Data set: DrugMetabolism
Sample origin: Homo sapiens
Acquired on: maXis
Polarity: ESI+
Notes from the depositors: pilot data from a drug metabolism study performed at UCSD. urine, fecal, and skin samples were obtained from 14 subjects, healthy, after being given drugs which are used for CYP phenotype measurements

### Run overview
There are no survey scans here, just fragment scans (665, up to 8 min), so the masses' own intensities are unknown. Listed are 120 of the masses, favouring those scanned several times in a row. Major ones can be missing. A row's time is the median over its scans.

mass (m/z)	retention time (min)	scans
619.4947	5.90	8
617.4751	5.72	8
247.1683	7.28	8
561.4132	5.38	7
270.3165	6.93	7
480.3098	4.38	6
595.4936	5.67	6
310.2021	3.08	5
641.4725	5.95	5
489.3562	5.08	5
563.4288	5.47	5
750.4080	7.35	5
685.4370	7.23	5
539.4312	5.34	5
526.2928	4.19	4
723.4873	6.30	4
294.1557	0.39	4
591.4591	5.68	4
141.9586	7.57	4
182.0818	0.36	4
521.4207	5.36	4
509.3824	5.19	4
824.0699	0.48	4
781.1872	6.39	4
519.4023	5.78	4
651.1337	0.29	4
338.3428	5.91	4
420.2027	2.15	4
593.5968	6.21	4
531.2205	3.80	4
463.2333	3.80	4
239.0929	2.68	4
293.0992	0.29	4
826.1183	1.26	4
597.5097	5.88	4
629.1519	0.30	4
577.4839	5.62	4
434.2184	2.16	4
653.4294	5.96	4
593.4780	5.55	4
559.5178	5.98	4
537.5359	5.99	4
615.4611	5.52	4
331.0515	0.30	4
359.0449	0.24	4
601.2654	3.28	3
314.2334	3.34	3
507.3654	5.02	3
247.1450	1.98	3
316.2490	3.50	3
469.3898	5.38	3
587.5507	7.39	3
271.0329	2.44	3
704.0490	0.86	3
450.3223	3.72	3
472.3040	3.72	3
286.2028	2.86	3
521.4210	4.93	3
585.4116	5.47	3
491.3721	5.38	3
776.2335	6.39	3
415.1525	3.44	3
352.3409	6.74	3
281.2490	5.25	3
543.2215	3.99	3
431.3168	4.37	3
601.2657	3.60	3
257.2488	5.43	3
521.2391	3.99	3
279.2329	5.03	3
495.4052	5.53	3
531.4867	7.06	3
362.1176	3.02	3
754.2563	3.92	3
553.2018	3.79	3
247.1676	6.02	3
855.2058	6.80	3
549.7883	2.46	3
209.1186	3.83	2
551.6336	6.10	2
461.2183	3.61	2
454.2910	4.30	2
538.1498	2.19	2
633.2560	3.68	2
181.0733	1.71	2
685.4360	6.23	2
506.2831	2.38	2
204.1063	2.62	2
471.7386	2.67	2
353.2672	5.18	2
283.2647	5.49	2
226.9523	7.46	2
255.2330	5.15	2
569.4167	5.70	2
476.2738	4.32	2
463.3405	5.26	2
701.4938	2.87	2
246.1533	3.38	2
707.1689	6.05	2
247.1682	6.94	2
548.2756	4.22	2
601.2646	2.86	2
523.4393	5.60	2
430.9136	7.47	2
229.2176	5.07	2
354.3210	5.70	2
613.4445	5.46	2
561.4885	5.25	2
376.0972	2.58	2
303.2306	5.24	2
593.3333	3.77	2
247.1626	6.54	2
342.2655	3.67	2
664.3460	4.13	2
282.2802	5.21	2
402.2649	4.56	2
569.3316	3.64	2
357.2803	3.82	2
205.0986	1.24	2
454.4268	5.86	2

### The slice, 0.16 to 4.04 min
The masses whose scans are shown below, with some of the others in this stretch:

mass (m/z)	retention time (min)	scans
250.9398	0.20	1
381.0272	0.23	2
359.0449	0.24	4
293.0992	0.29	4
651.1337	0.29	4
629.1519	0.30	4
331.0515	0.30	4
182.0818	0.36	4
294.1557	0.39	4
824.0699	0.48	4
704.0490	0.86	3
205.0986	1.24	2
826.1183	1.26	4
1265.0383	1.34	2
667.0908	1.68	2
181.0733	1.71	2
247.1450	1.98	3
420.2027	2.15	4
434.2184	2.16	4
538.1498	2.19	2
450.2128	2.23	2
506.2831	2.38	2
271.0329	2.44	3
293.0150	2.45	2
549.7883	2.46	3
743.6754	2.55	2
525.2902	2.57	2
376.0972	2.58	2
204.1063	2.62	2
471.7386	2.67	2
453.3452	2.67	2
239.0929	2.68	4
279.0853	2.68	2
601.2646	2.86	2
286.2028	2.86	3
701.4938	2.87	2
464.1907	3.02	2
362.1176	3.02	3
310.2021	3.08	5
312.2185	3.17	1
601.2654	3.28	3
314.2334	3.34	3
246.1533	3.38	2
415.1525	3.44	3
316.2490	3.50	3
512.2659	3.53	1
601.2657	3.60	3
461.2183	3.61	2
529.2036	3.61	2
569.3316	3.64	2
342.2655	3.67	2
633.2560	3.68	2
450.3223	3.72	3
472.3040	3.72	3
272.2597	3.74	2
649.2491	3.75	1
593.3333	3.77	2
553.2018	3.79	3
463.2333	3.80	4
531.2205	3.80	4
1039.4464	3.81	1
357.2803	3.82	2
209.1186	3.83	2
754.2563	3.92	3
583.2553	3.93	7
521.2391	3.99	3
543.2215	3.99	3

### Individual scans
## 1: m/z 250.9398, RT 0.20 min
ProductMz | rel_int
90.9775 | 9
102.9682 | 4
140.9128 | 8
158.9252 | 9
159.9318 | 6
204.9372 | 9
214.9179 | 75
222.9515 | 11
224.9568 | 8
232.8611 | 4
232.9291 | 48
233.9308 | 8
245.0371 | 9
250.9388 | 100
Reads as inorganic or metal-containing ion. Estimated probability 0.80.

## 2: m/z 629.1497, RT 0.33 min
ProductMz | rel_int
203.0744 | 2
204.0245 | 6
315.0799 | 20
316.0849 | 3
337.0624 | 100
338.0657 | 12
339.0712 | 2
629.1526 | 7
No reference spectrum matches. Ranked ion formulas (unconfirmed): C30H29O15+ 0.46.

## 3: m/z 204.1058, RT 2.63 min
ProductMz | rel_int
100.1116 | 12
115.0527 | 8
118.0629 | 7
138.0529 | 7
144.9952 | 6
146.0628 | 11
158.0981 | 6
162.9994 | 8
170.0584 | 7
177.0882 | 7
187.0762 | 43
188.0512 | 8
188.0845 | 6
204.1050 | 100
Ion C9H18NO2S+, likely [M+H]+ of C9H17NO2S; structure open. Estimated probability 0.93. Class: Carboxylic acids and derivatives. A better scan would help confirm this.
Annotated peaks:
  100.1116: C6H14N+
  118.0629: C8H8N+
  146.0628: C6H12NOS+
  158.0981: C8H16NS+
  187.0762: C9H15O2S+
  204.1050: precursor
Structure candidates for C9H17NO2S [M+H]+, most likely first:
  2-pentyl-1,3-thiazolidine-4-carboxylic acid, CCCCCC1NC(C(=O)O)CS1 23%
  2-pentan-2-yl-1,3-thiazolidine-4-carboxylic acid, CCCC(C)C1NC(C(=O)O)CS1 9%
  CC(C)CCC1NC(C(=O)O)CS1 (in silico) 6%
  other 62%

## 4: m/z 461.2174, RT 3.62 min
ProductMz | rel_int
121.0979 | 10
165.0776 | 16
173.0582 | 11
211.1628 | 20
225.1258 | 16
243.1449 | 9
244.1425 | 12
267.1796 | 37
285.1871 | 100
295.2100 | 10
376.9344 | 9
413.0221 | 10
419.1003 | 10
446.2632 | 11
Best ion formula, uncertain: C25H33O8+.

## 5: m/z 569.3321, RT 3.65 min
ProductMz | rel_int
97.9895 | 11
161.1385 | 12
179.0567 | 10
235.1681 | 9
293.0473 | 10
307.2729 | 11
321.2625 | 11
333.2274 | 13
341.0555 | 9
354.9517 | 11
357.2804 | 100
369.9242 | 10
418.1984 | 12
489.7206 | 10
Ion C30H49O10+, likely [M+H]+ of C30H48O10; structure open. Estimated probability 0.73.
Annotated peaks:
  235.1681: C15H23O2+
  293.0473: C10H13O10+
  321.2625: C17H37O5+
  333.2274: C17H33O6+
  357.2804: C24H37O2+
Structure candidates for C30H48O10 [M+H]+, most likely first:
  hyodeoxycholate 6-O-(beta-glucuronate), CC(CCC(=O)O)C1CCC2C3CC(OC4OC(C(=O)O)C(O)C(O)C4O)C4CC(O)CCC4(C)C3CCC12C 15%
  other 85%

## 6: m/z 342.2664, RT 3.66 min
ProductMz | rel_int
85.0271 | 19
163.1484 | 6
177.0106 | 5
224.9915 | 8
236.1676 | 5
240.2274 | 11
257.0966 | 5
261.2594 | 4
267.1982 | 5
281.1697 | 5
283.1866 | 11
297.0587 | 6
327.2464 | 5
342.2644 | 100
Best ion formula, uncertain: C19H36NO4+. A better scan would help confirm this.

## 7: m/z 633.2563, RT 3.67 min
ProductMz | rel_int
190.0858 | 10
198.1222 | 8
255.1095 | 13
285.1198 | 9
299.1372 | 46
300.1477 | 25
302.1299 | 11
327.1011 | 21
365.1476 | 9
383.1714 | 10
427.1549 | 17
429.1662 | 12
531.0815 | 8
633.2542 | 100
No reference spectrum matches. Formula: undetermined.

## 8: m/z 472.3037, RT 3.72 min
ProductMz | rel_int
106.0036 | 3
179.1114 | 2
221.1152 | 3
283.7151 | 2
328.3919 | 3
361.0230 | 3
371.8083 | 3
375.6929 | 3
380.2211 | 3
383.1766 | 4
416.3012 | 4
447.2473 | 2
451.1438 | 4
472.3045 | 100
Composition C26H43NNaO5+; not identified further. Another ion of the same compound would help confirm this.

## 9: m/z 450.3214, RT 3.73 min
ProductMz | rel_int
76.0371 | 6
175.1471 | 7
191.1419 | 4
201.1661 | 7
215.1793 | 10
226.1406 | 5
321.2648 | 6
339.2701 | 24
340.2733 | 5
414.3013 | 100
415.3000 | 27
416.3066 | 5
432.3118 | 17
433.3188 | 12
Tentative: Glycoursodeoxycholic acid (C26H43NO5, [M+H]+), CC(CCC(=O)NCC(=O)O)C1CCC2C3C(O)CC4CC(O)CCC4(C)C3CCC12C, or a close isomer. Could also be Glycohyodeoxycholic acid (CC(CCC(=O)NCC(=O)O)C1CCC2C3CC(O)C4CC(O)CCC4(C)C3CCC12C). Class: Steroids and steroid derivatives.
Annotated peaks:
  215.1793: C16H23+
  339.2701: C24H35O+
  414.3013: C26H40NO3+
  432.3118: C26H42NO4+

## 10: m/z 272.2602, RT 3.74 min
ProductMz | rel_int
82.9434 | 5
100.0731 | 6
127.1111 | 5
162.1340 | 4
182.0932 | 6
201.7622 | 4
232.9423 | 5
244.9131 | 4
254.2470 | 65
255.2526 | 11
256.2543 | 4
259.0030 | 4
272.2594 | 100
Composition C16H34NO2+; not identified further. A better scan would help confirm this. Estimated probability 0.96.
Annotated peaks:
  127.1111: C8H15O+
  254.2470: C16H32NO+
  272.2594: precursor

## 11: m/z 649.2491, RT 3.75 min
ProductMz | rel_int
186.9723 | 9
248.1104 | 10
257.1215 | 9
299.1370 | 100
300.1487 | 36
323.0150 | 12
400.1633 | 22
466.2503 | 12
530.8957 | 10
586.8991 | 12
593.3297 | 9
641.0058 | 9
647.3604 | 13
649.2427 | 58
Best ion formula, uncertain: C36H38N2NaO8+. A better scan would help confirm this. Estimated probability 0.70.
Annotated peaks:
  257.1215: C9H21O8+
  400.1633: C27H23NNaO+
  649.2427: precursor

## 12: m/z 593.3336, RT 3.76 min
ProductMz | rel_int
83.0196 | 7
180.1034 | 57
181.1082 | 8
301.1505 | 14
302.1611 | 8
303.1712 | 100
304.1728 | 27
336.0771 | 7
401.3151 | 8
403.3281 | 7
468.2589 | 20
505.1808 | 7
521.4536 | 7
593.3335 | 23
Ion C33H45N4O6+, likely [M+H]+ of C33H44N4O6; structure open. Estimated probability 0.84. Class: Tetrapyrroles and derivatives.
Structure candidates for C33H44N4O6 [M+H]+, most likely first:
  Urobilinogen, CCC1=C(C)C(Cc2[nH]c(Cc3[nH]c(CC4NC(=O)C(C)=C4CC)c(C)c3CCC(=O)O)c(CCC(=O)O)c2C)NC1=O 46%
  CCC1=C(C)C(Cc2[nH]c(Cc3[nH]c(CC4NC(=O)C(CC)=C4C)c(C)c3CCC(=O)O)c(CCC(=O)O)c2C)NC1=O 6%
  CC=C1C(=O)NC(Cc2[nH]c(Cc3[nH]c(C=C4NC(=O)C(C)C4CC)c(C)c3CCC(=O)O)c(CCC(=O)O)c2C)C1C 3%
  other 45%

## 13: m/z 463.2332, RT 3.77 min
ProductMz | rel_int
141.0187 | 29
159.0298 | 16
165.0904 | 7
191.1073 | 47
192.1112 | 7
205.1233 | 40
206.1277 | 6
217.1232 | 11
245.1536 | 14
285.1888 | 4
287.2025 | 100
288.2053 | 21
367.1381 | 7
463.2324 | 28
Composition C25H35O8+; not identified further. Estimated probability 0.98.
Annotated peaks:
  141.0187: C6H5O4+
  159.0298: C6H7O5+
  165.0904: C10H13O2+
  191.1073: C12H15O2+
  205.1233: C13H17O2+
  217.1232: C14H17O2+
  245.1536: C16H21O2+
  367.1381: C18H23O8+
  463.2324: precursor

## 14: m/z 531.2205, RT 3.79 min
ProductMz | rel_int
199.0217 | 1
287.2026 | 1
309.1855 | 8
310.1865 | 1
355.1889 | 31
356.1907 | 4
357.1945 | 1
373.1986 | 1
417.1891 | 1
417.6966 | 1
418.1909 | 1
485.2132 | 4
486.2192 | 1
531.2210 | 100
Ion C26H36NaO10+, likely [M+Na]+ of C26H36O10; structure open. Estimated probability 0.89.
Annotated peaks:
  309.1855: C21H25O2+
  485.2132: C25H34NaO8+
  531.2210: precursor

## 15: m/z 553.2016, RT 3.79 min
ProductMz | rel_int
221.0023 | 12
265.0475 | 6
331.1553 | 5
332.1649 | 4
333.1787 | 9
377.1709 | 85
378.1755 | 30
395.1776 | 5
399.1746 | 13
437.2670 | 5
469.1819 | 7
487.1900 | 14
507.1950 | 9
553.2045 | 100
Comes out with scan 14, and together they fit one molecule, C26H36O10, as [M+Na]+ there and [M+2Na-H]+ here. Without that clue: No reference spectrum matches. Ranked ion formulas (unconfirmed): C25H33N2O12+ 0.38. Neutral losses: CH2O2 to 507.1950, C6H8O6 to 377.1709.

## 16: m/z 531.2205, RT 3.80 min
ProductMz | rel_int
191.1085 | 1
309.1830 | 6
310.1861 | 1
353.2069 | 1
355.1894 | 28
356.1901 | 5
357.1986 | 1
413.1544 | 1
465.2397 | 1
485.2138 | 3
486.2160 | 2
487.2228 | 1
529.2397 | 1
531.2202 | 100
Ion C26H36NaO10+, likely [M+Na]+ of C26H36O10; structure open. Estimated probability 0.88.
Annotated peaks:
  485.2138: C25H34NaO8+
  531.2202: precursor

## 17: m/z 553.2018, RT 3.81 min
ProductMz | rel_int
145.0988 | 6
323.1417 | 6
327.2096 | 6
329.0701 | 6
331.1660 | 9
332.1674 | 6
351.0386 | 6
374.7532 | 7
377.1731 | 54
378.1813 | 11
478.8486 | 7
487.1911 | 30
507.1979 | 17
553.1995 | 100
Appears at about the same time as scan 14, and together they fit one molecule, C26H36O10, as [M+Na]+ there and [M+2Na-H]+ here. From this scan alone: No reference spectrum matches. Ranked ion formulas (unconfirmed): C25H33N2O12+ 0.41. Neutral losses: CH2O2 to 507.1979.

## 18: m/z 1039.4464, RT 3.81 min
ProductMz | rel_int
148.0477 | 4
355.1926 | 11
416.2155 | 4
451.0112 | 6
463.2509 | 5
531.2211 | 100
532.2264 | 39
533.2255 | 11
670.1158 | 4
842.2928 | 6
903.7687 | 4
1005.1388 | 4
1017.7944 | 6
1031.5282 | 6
Appears at about the same time as scan 14, and the two masses fit one molecule, C26H36O10, as [M+Na]+ there and [2M+Na]+ here. The ion is then C52H72NaO20+.

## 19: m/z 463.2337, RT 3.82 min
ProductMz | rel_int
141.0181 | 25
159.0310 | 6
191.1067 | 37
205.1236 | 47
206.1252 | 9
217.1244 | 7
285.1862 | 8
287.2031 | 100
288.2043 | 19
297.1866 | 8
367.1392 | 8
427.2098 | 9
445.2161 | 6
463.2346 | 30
Composition C25H35O8+; not identified further.

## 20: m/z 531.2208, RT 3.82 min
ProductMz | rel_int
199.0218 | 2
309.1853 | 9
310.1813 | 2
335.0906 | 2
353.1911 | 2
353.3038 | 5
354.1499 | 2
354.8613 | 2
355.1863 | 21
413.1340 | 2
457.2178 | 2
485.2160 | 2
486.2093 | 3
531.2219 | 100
Best ion formula, uncertain: C26H36NaO10+. A better scan would help confirm this. Estimated probability 0.87.
Annotated peaks:
  309.1853: C21H25O2+
  335.0906: C11H20NaO10+
  355.1863: C20H28NaO4+
  457.2178: C24H34NaO7+
  485.2160: C25H34NaO8+
  531.2219: precursor

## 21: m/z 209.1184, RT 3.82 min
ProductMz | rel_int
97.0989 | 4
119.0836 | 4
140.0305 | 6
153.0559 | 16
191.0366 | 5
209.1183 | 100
Composition C12H17O3+; not identified further. A better scan would help confirm this.

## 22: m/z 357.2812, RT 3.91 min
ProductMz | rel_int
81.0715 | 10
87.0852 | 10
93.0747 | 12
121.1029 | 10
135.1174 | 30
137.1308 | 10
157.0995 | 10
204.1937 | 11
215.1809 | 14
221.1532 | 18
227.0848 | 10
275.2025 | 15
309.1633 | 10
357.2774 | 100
Composition C24H37O2+; not identified further. A better scan would help confirm this.

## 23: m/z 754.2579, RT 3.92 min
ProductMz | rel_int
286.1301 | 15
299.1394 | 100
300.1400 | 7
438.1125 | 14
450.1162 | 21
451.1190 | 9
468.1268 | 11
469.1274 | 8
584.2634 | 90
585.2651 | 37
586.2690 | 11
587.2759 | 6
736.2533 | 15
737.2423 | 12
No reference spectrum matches. Ranked ion formulas (unconfirmed): C34H44NO18+ 0.29.

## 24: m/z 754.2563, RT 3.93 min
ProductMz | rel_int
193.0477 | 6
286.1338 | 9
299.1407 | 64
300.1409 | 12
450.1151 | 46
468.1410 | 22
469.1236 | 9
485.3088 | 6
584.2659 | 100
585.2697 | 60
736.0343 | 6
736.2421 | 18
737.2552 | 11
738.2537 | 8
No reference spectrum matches. Ranked ion formulas (unconfirmed): C34H44NO18+ 0.59. Under C34H44NO18+: assigned ions: 736.2421 C34H42NO17+, 585.2697 C32H41O10+, 300.1409 C14H22NO6+, 299.1407 C22H19O+, 193.0477 C10H9O4+. Neutral losses: H2O to 736.2421.

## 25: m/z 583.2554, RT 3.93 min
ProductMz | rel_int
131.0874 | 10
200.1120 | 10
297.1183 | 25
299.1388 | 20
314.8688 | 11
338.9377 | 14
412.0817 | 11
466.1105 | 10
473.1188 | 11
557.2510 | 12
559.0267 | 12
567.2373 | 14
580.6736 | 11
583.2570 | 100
Best ion formula, uncertain: C33H35N4O6+. Estimated probability 0.53.
Annotated peaks:
  297.1183: C12H17N4O5+
  412.0817: C24H14NO6+
  583.2570: precursor

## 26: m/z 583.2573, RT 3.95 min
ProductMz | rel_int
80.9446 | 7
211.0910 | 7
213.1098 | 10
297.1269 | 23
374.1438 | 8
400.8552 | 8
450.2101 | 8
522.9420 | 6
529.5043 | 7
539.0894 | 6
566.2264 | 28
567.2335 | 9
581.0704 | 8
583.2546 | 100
Best ion formula, uncertain: C33H35N4O6+. A better scan would help confirm this. Estimated probability 0.75.
Annotated peaks:
  211.0910: C6H15N2O6+
  297.1269: C22H17O+
  566.2264: C33H32N3O6+
  583.2546: precursor
Structure candidates for C33H34N4O6 [M+H]+, most likely first:
  C=Cc1c(C=C2NC(=O)C(CCC(=O)O)=C2C)[nH]c(C=c2[nH]c(=CC3=NC(=O)C(CCC(=O)O)=C3C)c(C)c2C=C)c1C 10%
  C=CC1=C(C)C(=O)NC1=Cc1[nH]c(C=c2[nH]c(=CC3=NC(=O)C(C)=C3C=C)c(C)c2CCC(=O)O)c(CCC(=O)O)c1C 4%
  other 86%

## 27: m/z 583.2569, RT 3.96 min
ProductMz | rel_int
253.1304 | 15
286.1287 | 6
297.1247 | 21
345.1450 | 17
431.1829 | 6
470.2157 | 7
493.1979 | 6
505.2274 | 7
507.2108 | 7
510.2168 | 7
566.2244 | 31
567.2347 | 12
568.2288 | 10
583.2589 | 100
Best ion formula, uncertain: C33H35N4O6+. A better scan would help confirm this. Estimated probability 0.77.
Annotated peaks:
  286.1287: C13H20NO6+
  505.2274: C29H33N2O6+
  566.2244: C33H32N3O6+
  583.2589: precursor
Structure candidates for C33H34N4O6 [M+H]+, most likely first:
  C=Cc1c(C=C2NC(=O)C(CCC(=O)O)=C2C)[nH]c(C=c2[nH]c(=CC3=NC(=O)C(CCC(=O)O)=C3C)c(C)c2C=C)c1C 12%
  C=CC1=C(C)C(=O)NC1=Cc1[nH]c(C=c2[nH]c(=CC3=NC(=O)C(C)=C3C=C)c(C)c2CCC(=O)O)c(CCC(=O)O)c1C 5%
  other 83%

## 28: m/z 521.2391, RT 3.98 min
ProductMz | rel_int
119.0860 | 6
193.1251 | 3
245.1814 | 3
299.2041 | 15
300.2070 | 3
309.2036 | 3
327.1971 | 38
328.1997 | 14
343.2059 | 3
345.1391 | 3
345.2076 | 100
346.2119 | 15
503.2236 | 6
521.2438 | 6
Ion C27H37O10+, likely [M+H]+ of C27H36O10; structure open. Estimated probability 0.84.
Annotated peaks:
  119.0860: C9H11+
  345.2076: C21H29O4+
  503.2236: C27H35O9+
Structure candidates for C27H36O10 [M+H]+, most likely first:
  CCCCCc1cc(O)c2c(c1)OC(C)(C)C1CCC(C(=O)OC3OC(C(=O)O)C(O)C(O)C3O)=CC21 24%
  CCCCCc1cc(OC2OC(C(=O)O)C(O)C(O)C2O)c2c(c1)OC(C)(C)C1CCC(C(=O)O)=CC21 4%
  other 72%

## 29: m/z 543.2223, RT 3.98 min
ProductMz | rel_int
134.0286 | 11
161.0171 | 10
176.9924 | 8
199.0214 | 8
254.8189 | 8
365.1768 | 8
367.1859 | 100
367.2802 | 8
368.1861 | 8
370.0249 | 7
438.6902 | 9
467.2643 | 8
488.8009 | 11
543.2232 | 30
Elutes with scan 28, and together they fit one molecule, C27H36O10, as [M+H]+ there and [M+Na]+ here. The ion is then C27H36NaO10+.
Annotated peaks:
  367.1859: C21H28NaO4+
  543.2232: precursor
Structure candidates for C27H36O10 [M+Na]+, most likely first:
  CCCCCc1cc(O)c2c(c1)OC(C)(C)C1CCC(C(=O)OC3OC(C(=O)O)C(O)C(O)C3O)=CC21 10%
  CCCCCc1cc(OC2OC(C(=O)O)C(O)C(O)C2O)c2c(c1)OC(C)(C)C1CCC(C(=O)O)=CC21 4%
  other 86%

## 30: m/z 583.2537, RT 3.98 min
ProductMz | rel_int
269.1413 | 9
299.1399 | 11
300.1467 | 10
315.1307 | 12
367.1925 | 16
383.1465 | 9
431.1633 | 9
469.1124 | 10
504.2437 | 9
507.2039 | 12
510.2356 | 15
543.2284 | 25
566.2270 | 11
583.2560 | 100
Best ion formula, uncertain: C33H35N4O6+. A better scan would help confirm this. Estimated probability 0.74.
Annotated peaks:
  269.1413: C15H17N4O+
  300.1467: C20H18N3+
  431.1633: C30H23O3+
  469.1124: C25H17N4O6+
  507.2039: C30H27N4O4+
  510.2356: C31H32N3O4+
  566.2270: C33H32N3O6+
  583.2560: precursor
Structure candidates for C33H34N4O6 [M+H]+, most likely first:
  C=Cc1c(C=C2NC(=O)C(CCC(=O)O)=C2C)[nH]c(C=c2[nH]c(=CC3=NC(=O)C(CCC(=O)O)=C3C)c(C)c2C=C)c1C 10%
  C=CC1=C(C)C(=O)NC1=Cc1[nH]c(C=c2[nH]c(=CC3=NC(=O)C(C)=C3C=C)c(C)c2CCC(=O)O)c(CCC(=O)O)c1C 4%
  other 86%

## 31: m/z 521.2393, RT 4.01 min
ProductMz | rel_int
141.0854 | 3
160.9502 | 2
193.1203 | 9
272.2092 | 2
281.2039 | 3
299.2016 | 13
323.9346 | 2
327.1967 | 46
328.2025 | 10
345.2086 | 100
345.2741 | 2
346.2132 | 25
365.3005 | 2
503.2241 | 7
Ion C27H37O10+, likely [M+H]+ of C27H36O10; structure open.

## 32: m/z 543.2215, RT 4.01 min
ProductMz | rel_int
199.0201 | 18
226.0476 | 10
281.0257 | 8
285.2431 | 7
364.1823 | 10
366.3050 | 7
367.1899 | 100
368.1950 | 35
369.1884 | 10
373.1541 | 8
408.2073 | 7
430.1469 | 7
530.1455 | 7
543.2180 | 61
Comes out with scan 28, and together they fit one molecule, C27H36O10, as [M+H]+ there and [M+Na]+ here. That would make the ion C27H36NaO10+.
Annotated peaks:
  199.0201: C6H8NaO6+
  543.2180: precursor
Structure candidates for C27H36O10 [M+Na]+, most likely first:
  CCCCCc1cc(O)c2c(c1)OC(C)(C)C1CCC(C(=O)OC3OC(C(=O)O)C(O)C(O)C3O)=CC21 10%
  CCCCCc1cc(OC2OC(C(=O)O)C(O)C(O)C2O)c2c(c1)OC(C)(C)C1CCC(C(=O)O)=CC21 4%
  other 86%

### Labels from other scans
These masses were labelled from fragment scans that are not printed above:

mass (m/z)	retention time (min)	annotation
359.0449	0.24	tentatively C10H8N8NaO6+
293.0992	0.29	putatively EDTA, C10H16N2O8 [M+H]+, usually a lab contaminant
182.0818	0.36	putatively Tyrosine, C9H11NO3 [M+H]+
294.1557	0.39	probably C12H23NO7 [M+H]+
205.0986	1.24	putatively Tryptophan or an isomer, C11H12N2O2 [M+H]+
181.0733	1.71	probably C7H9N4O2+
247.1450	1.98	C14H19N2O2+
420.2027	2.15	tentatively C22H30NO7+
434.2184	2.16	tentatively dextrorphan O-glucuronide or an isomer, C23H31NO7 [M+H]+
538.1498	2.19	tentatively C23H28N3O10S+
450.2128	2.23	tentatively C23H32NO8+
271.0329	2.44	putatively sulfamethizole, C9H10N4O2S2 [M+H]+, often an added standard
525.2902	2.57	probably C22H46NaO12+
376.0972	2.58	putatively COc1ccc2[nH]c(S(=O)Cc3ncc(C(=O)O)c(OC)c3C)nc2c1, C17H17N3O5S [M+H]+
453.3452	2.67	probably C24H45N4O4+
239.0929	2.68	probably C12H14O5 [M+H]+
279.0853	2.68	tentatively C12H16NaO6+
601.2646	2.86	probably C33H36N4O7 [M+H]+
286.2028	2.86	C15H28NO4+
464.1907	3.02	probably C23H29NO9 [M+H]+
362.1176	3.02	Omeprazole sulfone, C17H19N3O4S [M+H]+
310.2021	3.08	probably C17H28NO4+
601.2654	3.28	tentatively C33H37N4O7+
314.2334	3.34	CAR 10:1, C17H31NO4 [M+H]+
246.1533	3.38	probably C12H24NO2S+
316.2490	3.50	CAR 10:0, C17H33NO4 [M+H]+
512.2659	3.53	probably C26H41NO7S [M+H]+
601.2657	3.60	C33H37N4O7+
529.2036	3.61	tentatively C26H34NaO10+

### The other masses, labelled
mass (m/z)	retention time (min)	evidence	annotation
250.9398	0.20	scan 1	probably an inorganic or metal-containing ion
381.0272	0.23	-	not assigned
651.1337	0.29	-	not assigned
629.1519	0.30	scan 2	not assigned
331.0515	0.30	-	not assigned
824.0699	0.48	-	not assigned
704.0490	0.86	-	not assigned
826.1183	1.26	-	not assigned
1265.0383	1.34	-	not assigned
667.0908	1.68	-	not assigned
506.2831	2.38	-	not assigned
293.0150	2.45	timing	probably [M+Na]+ of the molecule that gives 271.0329 (putatively sulfamethizole), often an added standard
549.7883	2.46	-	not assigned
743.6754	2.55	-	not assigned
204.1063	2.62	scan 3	probably C9H17NO2S [M+H]+
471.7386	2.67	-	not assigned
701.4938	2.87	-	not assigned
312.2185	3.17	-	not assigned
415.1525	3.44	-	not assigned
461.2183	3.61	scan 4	tentatively C25H33O8+
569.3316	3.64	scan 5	probably C30H48O10 [M+H]+
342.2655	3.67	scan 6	tentatively C19H36NO4+
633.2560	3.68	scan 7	not assigned
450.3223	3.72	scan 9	tentatively Glycoursodeoxycholic acid or an isomer, C26H43NO5 [M+H]+
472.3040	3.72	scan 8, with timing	probably [M+Na]+ of the molecule that gives 450.3223 (tentatively Glycoursodeoxycholic acid or an isomer)
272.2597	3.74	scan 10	probably C16H34NO2+
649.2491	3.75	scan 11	tentatively C36H38N2NaO8+
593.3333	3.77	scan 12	probably C33H44N4O6 [M+H]+
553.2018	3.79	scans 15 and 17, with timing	probably [M+2Na-H]+ of the molecule that gives 531.2205 (C26H36O10)
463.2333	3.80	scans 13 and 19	C25H35O8+
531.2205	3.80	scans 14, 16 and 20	probably C26H36O10 [M+Na]+
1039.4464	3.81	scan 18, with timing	probably [2M+Na]+ of the molecule that gives 531.2205 (C26H36O10)
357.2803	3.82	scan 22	probably C24H37O2+
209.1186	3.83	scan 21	probably C12H17O3+
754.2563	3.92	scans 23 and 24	not assigned
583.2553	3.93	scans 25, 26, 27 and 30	tentatively C33H35N4O6+
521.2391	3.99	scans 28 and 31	probably C27H36O10 [M+H]+
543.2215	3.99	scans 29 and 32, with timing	probably [M+Na]+ of the molecule that gives 521.2391 (C27H36O10)

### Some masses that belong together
- At 2.44 min, 2 masses probably come from one molecule, putatively sulfamethizole (C9H10N4O2S2), often an added standard: 271.0329 [M+H]+ and 293.0150 [M+Na]+.
- At 3.72 min, 2 masses probably come from one molecule, tentatively Glycoursodeoxycholic acid or an isomer (C26H43NO5): 450.3223 [M+H]+ and 472.3040 [M+Na]+.
- At 3.80 min, 3 masses probably come from one molecule, C26H36O10: 531.2205 [M+Na]+, 553.2018 [M+2Na-H]+ and 1039.4464 [2M+Na]+.
- At 3.99 min, 2 masses probably come from one molecule, C27H36O10: 521.2391 [M+H]+ and 543.2215 [M+Na]+.